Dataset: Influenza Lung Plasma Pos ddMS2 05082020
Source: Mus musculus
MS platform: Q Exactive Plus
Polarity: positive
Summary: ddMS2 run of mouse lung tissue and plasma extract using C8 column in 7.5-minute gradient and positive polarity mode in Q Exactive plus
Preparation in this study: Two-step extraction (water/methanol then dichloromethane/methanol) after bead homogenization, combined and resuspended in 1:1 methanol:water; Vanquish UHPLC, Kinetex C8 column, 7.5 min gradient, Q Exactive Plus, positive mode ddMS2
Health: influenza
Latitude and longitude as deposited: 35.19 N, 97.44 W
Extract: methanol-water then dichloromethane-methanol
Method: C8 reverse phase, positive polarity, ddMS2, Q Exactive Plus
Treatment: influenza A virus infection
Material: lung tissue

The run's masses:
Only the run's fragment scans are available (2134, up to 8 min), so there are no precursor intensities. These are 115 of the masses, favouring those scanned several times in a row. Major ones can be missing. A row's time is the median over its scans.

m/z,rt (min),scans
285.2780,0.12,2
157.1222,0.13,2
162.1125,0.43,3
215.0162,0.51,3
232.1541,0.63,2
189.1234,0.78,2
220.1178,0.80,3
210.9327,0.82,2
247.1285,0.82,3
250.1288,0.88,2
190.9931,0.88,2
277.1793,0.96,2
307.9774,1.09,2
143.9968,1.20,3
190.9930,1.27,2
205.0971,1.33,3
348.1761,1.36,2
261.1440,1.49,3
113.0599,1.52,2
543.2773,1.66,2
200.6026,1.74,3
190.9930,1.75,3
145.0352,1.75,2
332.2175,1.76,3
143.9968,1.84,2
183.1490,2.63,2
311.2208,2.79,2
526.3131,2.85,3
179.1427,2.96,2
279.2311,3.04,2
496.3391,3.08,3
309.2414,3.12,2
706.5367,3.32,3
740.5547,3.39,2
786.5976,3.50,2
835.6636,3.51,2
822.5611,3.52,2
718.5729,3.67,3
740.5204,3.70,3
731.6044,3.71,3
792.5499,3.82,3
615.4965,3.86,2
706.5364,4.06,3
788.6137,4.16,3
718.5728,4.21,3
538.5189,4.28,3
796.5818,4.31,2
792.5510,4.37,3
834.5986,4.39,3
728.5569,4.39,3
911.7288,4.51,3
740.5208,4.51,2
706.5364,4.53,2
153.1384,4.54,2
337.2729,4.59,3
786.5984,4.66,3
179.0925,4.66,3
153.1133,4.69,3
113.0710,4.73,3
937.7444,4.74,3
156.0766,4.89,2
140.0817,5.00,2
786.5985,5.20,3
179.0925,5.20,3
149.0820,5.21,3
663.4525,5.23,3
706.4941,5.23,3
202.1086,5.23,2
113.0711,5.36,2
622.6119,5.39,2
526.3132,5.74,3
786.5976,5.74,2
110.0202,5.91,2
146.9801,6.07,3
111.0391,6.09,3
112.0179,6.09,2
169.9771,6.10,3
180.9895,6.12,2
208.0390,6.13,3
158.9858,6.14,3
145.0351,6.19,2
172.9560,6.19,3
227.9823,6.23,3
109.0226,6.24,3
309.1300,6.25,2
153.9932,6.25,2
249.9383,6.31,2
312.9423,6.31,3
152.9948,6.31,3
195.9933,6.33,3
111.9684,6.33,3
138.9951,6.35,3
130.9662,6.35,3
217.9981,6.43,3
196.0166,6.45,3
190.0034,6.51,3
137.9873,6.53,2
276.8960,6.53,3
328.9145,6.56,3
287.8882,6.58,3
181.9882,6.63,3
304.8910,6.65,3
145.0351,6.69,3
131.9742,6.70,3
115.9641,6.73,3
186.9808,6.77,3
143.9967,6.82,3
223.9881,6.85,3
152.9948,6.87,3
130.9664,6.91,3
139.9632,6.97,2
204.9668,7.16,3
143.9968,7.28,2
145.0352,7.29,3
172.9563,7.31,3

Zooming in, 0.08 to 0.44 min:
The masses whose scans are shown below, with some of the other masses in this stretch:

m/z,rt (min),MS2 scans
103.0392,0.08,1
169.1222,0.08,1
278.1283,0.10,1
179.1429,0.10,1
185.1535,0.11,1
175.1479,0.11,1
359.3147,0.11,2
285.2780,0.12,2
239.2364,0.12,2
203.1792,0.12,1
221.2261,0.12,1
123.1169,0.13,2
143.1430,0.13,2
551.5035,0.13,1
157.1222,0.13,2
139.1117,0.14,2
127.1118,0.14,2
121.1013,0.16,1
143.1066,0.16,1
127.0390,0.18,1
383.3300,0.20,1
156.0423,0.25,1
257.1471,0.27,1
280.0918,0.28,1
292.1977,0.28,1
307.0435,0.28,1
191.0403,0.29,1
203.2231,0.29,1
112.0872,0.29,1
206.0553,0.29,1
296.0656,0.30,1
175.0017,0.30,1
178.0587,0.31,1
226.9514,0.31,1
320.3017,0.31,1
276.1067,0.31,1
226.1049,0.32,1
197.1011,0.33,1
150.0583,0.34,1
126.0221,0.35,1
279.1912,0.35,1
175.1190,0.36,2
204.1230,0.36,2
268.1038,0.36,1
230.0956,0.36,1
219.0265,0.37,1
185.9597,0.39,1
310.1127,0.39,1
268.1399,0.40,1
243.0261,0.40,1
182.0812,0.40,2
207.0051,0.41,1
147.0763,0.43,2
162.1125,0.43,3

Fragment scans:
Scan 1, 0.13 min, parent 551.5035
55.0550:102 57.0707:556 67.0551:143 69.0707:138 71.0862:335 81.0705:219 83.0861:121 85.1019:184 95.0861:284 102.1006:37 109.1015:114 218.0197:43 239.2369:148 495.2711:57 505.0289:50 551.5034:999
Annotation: Best ion formula, uncertain: C35H67O4+.
Peaks: 55.0550: C4H7+; 57.0707: C4H9+; 67.0551: C5H7+; 69.0707: C5H9+; 71.0862: C5H11+; 81.0705: C6H9+; 83.0861: C6H11+; 85.1019: C6H13+; 95.0861: C7H11+; 109.1015: C8H13+; 239.2369: C16H31O+; 551.5034: C35H67O4+ precursor

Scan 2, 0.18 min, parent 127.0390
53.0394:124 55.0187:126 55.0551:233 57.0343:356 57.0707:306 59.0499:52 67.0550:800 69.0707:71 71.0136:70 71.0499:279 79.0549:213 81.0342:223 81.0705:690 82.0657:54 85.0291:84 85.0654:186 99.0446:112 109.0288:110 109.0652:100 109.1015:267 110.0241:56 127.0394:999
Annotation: Composition C6H7O3+; not identified further. Confidence 1.00.
Peaks: 53.0394: C4H5+ (loss of C2H2O3); 55.0187: C3H3O+ (loss of C3H4O2); 55.0551: C4H7+ (loss of C2O3); 57.0343: C3H5O+ (loss of C3H2O2); 71.0136: C3H3O2+ (loss of C3H4O); 71.0499: C4H7O+ (loss of C2O2); 81.0342: C5H5O+ (loss of CH2O2); 85.0291: C4H5O2+ (loss of C2H2O); 99.0446: C5H7O2+ (loss of CO); 109.0288: C6H5O2+ (loss of H2O); 127.0394: C6H7O3+ precursor

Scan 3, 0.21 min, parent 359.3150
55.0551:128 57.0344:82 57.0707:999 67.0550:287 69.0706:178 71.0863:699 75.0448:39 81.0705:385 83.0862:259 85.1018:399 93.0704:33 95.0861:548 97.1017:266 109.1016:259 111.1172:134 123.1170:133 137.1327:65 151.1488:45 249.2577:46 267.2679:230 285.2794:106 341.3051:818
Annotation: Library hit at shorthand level: MG 18:0 | C21H42O4 | [M+H]+.
Peaks: 55.0551: C4H7+; 57.0344: C3H5O+; 57.0707: C4H9+; 67.0550: C5H7+; 69.0706: C5H9+; 71.0863: C5H11+; 75.0448: C3H7O2+; 81.0705: C6H9+; 83.0862: C6H11+; 85.1018: C6H13+; 95.0861: C7H11+; 97.1017: C7H13+; 109.1016: C8H13+; 111.1172: C8H15+; 123.1170: C9H15+; 137.1327: C10H17+; 151.1488: C11H19+; 249.2577: C18H33+; 285.2794: C18H37O2+ (loss of C3H6O2); 341.3051: C21H41O3+ (loss of H2O)

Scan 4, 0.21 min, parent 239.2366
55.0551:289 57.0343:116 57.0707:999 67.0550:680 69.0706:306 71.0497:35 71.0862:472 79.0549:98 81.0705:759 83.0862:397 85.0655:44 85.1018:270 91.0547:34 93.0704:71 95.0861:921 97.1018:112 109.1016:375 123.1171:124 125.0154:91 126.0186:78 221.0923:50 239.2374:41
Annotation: Composition C16H31O+; not identified further. Confidence 1.00.
Peaks: 55.0551: C4H7+ (loss of C12H24O); 57.0343: C3H5O+ (loss of C13H26); 57.0707: C4H9+ (loss of C12H22O); 67.0550: C5H7+ (loss of C11H24O); 69.0706: C5H9+ (loss of C11H22O); 71.0862: C5H11+ (loss of C11H20O); 79.0549: C6H7+; 81.0705: C6H9+ (loss of C10H22O); 83.0862: C6H11+ (loss of C10H20O); 85.0655: C5H9O+ (loss of C11H22); 85.1018: C6H13+ (loss of C10H18O); 93.0704: C7H9+; 95.0861: C7H11+ (loss of C9H20O); 97.1018: C7H13+ (loss of C9H18O); 109.1016: C8H13+ (loss of C8H18O); 123.1171: C9H15+ (loss of C7H16O); 239.2374: C16H31O+ precursor

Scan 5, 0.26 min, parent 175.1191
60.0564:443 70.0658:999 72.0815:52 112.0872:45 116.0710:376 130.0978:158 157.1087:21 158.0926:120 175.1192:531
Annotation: [M+H]+ of Arginine (C6H14N4O2); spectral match. N=C(N)NCCCC(N)C(=O)O.
Peaks: 70.0658: C4H8N+ (loss of C2H7N3O2); 72.0815: C4H10N+ (loss of C2H5N3O2); 112.0872: C5H10N3+ (loss of CH5NO2); 116.0710: C5H10NO2+ (*CCCC(N)C(=O)O); 130.0978: C5H12N3O+ (loss of CH3NO); 158.0926: C6H12N3O2+ (loss of NH3); 175.1192: C6H15N4O2+ precursor

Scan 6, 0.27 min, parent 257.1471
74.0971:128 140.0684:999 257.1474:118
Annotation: Composition C10H22N2NaO4+; not identified further. Confidence 0.98.
Peaks: 74.0971: C4H12N+ (loss of C6H10NNaO4); 140.0684: C5H11NNaO2+ (loss of C5H11NO2); 257.1474: C10H22N2NaO4+ precursor

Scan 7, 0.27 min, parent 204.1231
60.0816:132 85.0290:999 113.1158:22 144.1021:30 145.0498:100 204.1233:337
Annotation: Composition C9H18NO4+; not identified further. Confidence 1.00. Likely class: Carboxylic acids and derivatives.
Peaks: 60.0816: C3H10N+ (loss of C6H8O4); 85.0290: C4H5O2+ (loss of C5H13NO2); 145.0498: C6H9O4+ (loss of C3H9N); 204.1233: C9H18NO4+ precursor

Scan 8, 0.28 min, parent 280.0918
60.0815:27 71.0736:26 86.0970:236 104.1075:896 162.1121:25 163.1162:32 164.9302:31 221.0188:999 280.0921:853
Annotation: Level 2: Glycero-3-phosphocholine | C8H20NO6P | [M+Na]+ | C[N+](C)(C)CCOP(=O)([O-])OCC(O)CO.
Peaks: 60.0815: C3H10N+ protonated trimethylamine; 86.0970: C5H12N+ (loss of C3H8NaO6P); 104.1075: C5H14NO+ choline; 221.0188: C5H11NaO6P+ (*CCOP(=O)([O-])OCC(O)CO); 280.0921: C8H20NNaO6P+ precursor

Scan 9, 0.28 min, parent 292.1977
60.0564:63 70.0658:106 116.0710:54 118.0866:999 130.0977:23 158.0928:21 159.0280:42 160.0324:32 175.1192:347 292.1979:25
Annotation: Fragments with one fitting formula: 70.0658 C4H8N+. No formula scored well. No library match.

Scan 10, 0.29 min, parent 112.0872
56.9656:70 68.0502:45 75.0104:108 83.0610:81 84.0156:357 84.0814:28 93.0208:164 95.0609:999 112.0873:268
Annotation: Best ion formula, uncertain: C5H10N3+. The call may need more than this one scan. Confidence 0.75.
Candidates for C5H9N3 [M+H]+, with the chance of each: Histamine, NCCc1c[nH]cn1: 0.17; 5-imino-3,4-dihydro-2H-pyridin-6-amine, N=C1CCCN=C1N: 0.10; none of these: 0.73
Peaks: 68.0502: C4H6N+ (loss of CH4N2); 83.0610: C4H7N2+ (loss of CH3N); 95.0609: C5H7N2+ (loss of NH3); 112.0873: C5H10N3+ precursor

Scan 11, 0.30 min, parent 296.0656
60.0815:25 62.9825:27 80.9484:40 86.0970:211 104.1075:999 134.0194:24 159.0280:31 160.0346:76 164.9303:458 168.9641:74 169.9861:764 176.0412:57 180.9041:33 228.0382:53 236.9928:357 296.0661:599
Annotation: Appears at about the same time as scan 8, and the two masses fit one molecule, C8H20NO6P, as [M+Na]+ there and [M+K]+ here. Likely Glycero-3-phosphocholine, C[N+](C)(C)CCOP(=O)([O-])OCC(O)CO (C8H20NO6P, [M+K]+). This scan alone may not settle the call. Confidence 0.89.
Candidates for C8H20NO6P [M+K]+, with the chance of each: Glycero-3-phosphocholine, C[N+](C)(C)CCOP(=O)([O-])OCC(O)CO: 0.89; none of these: 0.11
Peaks: 86.0970: C5H12N+; 104.1075: C5H14NO+ choline; 236.9928: C5H11KO6P+ (*CCOP(=O)([O-])OCC(O)CO); 296.0661: C8H20KNO6P+ precursor

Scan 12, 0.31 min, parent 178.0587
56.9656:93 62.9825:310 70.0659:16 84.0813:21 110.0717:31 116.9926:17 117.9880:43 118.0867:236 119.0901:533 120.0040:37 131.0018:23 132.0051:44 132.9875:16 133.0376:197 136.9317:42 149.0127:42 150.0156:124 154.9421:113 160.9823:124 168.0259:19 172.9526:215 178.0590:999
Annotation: Composition C6H9N3NaO2+; not identified further. Some main peaks are unassigned, so the spectrum may be mixed.

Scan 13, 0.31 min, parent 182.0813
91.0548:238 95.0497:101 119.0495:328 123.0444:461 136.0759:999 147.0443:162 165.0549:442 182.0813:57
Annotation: C9H11NO3, seen as [M+H]+. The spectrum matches Tyrosine, NC(Cc1ccc(O)cc1)C(=O)O (MSI level 2).
Peaks: 91.0548: C7H7+ (loss of C2H5NO3); 95.0497: C6H7O+ (loss of C3H5NO2); 119.0495: C8H7O+ (loss of CH5NO2); 123.0444: C7H7O2+ (loss of C2H5NO); 136.0759: C8H10NO+ (loss of CH2O2); 147.0443: C9H7O2+ (loss of H2O + NH3); 165.0549: C9H9O3+ (loss of NH3); 182.0813: C9H12NO3+ precursor

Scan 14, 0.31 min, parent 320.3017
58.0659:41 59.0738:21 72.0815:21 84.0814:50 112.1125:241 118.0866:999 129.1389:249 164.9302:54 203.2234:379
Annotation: Fragments with one fitting formula: 129.1389 C7H17N2+, 118.0866 C5H12NO2+, 112.1125 C7H14N+, 84.0814 C5H10N+. No formula scored well. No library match.

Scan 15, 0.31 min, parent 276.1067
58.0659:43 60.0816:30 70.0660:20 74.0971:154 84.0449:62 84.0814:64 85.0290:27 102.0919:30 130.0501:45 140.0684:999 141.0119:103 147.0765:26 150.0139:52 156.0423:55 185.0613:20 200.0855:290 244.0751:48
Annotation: Best ion formula, uncertain: C10H15N5NaO3+. Another ion of the same compound would help confirm this. Confidence 0.53.
Peaks: 58.0659: C3H8N+; 74.0971: C4H12N+; 84.0449: C4H6NO+ (loss of C6H9N4NaO2); 84.0814: C5H10N+ (loss of C5H5N4NaO3); 130.0501: C5H8NO3+ (loss of C5H7N4Na); 140.0684: C5H11NNaO2+ (loss of C5H4N4O); 156.0423: C8H7NNaO+ (loss of C2H8N4O2)

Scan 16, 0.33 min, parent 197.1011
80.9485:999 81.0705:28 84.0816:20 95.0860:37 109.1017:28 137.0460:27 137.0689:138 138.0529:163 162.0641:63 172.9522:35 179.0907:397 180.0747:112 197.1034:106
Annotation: Appears at about the same time as scan 5, and the two masses fit one molecule, C6H14N4O2, as [M+H]+ there and [M+Na]+ here. That would make the ion C6H14N4NaO2+.

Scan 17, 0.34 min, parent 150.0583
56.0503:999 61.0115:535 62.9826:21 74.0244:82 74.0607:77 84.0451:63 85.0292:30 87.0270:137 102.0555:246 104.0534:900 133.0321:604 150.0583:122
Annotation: [M+H]+ of Methionine (C5H11NO2S); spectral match. OC(=O)C(N)CCSC.
Peaks: 56.0503: C3H6N+ (loss of C2H6O2S); 61.0115: C2H5S+ (loss of C3H7NO2); 74.0244: C2H4NO2+ (loss of C3H8S); 74.0607: C3H8NO+ (loss of C2H4OS); 84.0451: C4H6NO+; 85.0292: C4H5O2+; 87.0270: C4H7S+ (loss of CH5NO2); 102.0555: C4H8NO2+ (loss of CH4S); 104.0534: C4H10NS+ (loss of CH2O2); 133.0321: C5H9O2S+ (loss of NH3); 150.0583: C5H12NO2S+ precursor

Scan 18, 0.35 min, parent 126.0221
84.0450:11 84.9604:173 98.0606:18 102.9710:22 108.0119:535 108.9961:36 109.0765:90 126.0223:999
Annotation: Best structure, with high confidence: Taurine, NCCS(=O)(=O)O (C2H7NO3S, [M+H]+). Confidence 0.97.
Candidates for C2H7NO3S [M+H]+, with the chance of each: Taurine, NCCS(=O)(=O)O: 0.97; none of these: 0.03
Peaks: 108.0119: C2H6NO2S+ (loss of H2O); 108.9961: C2H5O3S+ (loss of NH3); 126.0223: C2H8NO3S+ precursor

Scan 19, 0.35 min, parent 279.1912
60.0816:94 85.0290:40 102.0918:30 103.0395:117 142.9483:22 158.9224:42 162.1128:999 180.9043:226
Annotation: Best ion formula, uncertain: C12H27N2O5+. Another ion of the same compound would help confirm this. Confidence 0.69.
Peaks: 60.0816: C3H10N+; 85.0290: C4H5O2+; 103.0395: C4H7O3+ (loss of C8H20N2O2); 162.1128: C7H16NO3+ (loss of C5H11NO2)

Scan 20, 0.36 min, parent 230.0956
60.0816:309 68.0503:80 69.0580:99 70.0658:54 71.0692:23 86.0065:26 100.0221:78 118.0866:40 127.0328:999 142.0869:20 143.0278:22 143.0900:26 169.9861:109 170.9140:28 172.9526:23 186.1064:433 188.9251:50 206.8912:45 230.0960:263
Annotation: [M+H]+ of Ergothioneine (C9H15N3O2S); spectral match. C[N+](C)(C)C(Cc1c[nH]c(=S)[nH]1)C(=O)[O-].
Peaks: 60.0816: C3H10N+ protonated trimethylamine; 68.0503: C4H6N+ (loss of C5H10N2O2S); 86.0065: C3H4NS+ (loss of C6H12N2O2); 100.0221: C4H6NS+ (loss of C5H10N2O2); 127.0328: C5H7N2S+ (loss of C4H9NO2); 143.0278: C5H7N2OS+ (loss of C4H9NO); 186.1064: C8H16N3S+ (loss of CO2); 230.0960: C9H16N3O2S+ precursor

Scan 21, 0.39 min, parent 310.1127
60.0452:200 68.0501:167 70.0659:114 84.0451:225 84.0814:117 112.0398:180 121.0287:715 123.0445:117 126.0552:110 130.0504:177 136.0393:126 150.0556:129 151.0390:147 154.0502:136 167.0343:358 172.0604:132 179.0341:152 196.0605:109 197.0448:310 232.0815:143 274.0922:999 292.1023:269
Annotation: Level 2: N-acetylneuraminate | C11H19NO9 | [M+H]+ | CC(O)=NC1C(O)CC(O)(C(=O)O)OC1C(O)C(O)CO The isomer Aceneuramic acid (CC(=O)NC(C(O)CC(=O)C(=O)O)C(O)C(O)C(O)CO) fits about as well.
Peaks: 60.0452: C2H6NO+; 68.0501: C4H6N+; 84.0451: C4H6NO+; 112.0398: C5H6NO2+ (loss of C6H14O7); 121.0287: C7H5O2+; 123.0445: C7H7O2+; 126.0552: C6H8NO2+ (loss of C5H12O7); 130.0504: C5H8NO3+ (loss of C6H12O6); 136.0393: C7H6NO2+; 150.0556: C8H8NO2+; 151.0390: C8H7O3+; 154.0502: C7H8NO3+; 167.0343: C8H7O4+; 172.0604: C7H10NO4+ (loss of C4H10O5); 179.0341: C9H7O4+; 196.0605: C9H10NO4+; 197.0448: C9H9O5+; 232.0815: C9H14NO6+ (loss of C2H6O3); 274.0922: C11H16NO7+ (loss of 2 H2O)

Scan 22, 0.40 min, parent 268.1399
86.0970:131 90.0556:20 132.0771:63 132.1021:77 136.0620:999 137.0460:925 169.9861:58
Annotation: Likely formula C11H17N5O3 ([M+H]+, ion C11H18N5O3+). This scan alone may not settle the call. Confidence 0.83.
Peaks: 86.0970: C5H12N+ (loss of C6H6N4O3); 132.0771: C4H10N3O2+ (loss of C7H8N2O); 132.1021: C6H14NO2+ (loss of C5H4N4O); 136.0620: C5H6N5+ (loss of C6H12O3); 137.0460: C5H5N4O+ (loss of C6H13NO2)

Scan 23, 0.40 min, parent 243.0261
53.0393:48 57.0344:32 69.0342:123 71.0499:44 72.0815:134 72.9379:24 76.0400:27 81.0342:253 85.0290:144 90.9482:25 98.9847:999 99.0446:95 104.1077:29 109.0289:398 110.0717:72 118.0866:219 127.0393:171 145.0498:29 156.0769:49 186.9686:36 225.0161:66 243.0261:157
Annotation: Composition C6H12O8P+; not identified further. Confidence 1.00.
Peaks: 53.0393: C4H5+ (loss of C2H7O8P); 69.0342: C4H5O+ (loss of C2H7O7P); 71.0499: C4H7O+ (loss of C2H5O7P); 81.0342: C5H5O+; 85.0290: C4H5O2+ (loss of C2H7O6P); 98.9847: H4O4P+ (loss of C6H8O4); 99.0446: C5H7O2+ (loss of CH5O6P); 109.0289: C6H5O2+; 127.0393: C6H7O3+; 225.0161: C6H10O7P+ (loss of H2O); 243.0261: C6H12O8P+ precursor

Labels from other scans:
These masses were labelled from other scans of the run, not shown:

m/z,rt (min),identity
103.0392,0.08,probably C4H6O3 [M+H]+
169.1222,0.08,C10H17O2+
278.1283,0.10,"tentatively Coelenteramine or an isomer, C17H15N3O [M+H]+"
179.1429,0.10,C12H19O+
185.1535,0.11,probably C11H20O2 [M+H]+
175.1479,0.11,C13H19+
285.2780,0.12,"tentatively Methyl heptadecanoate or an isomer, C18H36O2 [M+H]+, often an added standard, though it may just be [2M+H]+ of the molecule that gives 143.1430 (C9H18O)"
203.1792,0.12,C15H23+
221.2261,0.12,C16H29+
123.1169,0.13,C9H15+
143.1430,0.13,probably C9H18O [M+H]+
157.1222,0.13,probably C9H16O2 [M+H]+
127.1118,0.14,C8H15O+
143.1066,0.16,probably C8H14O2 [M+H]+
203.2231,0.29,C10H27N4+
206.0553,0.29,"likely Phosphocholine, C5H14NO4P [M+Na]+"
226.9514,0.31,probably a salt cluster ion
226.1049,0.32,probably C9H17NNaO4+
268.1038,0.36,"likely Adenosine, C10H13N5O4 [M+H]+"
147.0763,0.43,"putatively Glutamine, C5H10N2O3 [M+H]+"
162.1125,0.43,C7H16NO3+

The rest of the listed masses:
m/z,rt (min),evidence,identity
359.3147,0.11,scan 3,"putatively MG 18:0, C21H42O4 [M+H]+"
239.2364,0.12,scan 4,C16H31O+
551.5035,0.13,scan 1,tentatively C35H67O4+
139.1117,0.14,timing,probably [M+H-H2O]+ of the molecule that gives 157.1222 (C9H16O2)
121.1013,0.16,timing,probably [M+H-2H2O]+ of the molecule that gives 157.1222 (C9H16O2)
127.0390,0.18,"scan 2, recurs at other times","C6H7O3+ (perhaps background, or a peak's tail)"
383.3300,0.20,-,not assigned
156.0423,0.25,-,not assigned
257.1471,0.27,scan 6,C10H22N2NaO4+
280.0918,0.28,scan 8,"putatively Glycero-3-phosphocholine, C8H20NO6P [M+Na]+"
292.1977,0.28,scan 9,not assigned
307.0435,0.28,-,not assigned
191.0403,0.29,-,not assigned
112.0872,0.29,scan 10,tentatively C5H10N3+
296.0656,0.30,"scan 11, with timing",probably [M+K]+ of the molecule that gives 280.0918 (putatively Glycero-3-phosphocholine)
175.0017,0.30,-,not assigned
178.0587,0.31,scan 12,probably C6H9N3NaO2+ (the spectrum may be mixed)
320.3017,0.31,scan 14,not assigned
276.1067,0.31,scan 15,tentatively C10H15N5NaO3+
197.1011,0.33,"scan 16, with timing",probably [M+Na]+ of the molecule that gives 175.1190 (putatively Arginine)
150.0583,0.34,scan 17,"putatively Methionine, C5H11NO2S [M+H]+"
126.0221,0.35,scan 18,"Taurine, C2H7NO3S [M+H]+"
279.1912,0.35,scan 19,tentatively C12H27N2O5+
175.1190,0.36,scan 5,"putatively Arginine, C6H14N4O2 [M+H]+"
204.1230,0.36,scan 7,C9H18NO4+
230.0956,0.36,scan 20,"putatively Ergothioneine, C9H15N3O2S [M+H]+"
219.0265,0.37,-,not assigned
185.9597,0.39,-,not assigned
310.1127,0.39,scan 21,"putatively N-acetylneuraminate or an isomer, C11H19NO9 [M+H]+"
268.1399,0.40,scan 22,probably C11H17N5O3 [M+H]+
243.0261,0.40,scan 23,C6H12O8P+
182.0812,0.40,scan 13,"putatively Tyrosine, C9H11NO3 [M+H]+"
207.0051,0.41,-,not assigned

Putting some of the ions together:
- At 0.13 min, 3 masses probably come from one molecule, C9H16O2: 157.1222 [M+H]+, 139.1117 [M+H-H2O]+ and 121.1013 [M+H-2H2O]+.
- At 0.28 min, 2 masses probably come from one molecule, putatively Glycero-3-phosphocholine (C8H20NO6P): 280.0918 [M+Na]+ and 296.0656 [M+K]+.
- At 0.36 min, 2 masses probably come from one molecule, putatively Arginine (C6H14N4O2): 175.1190 [M+H]+ and 197.1011 [M+Na]+.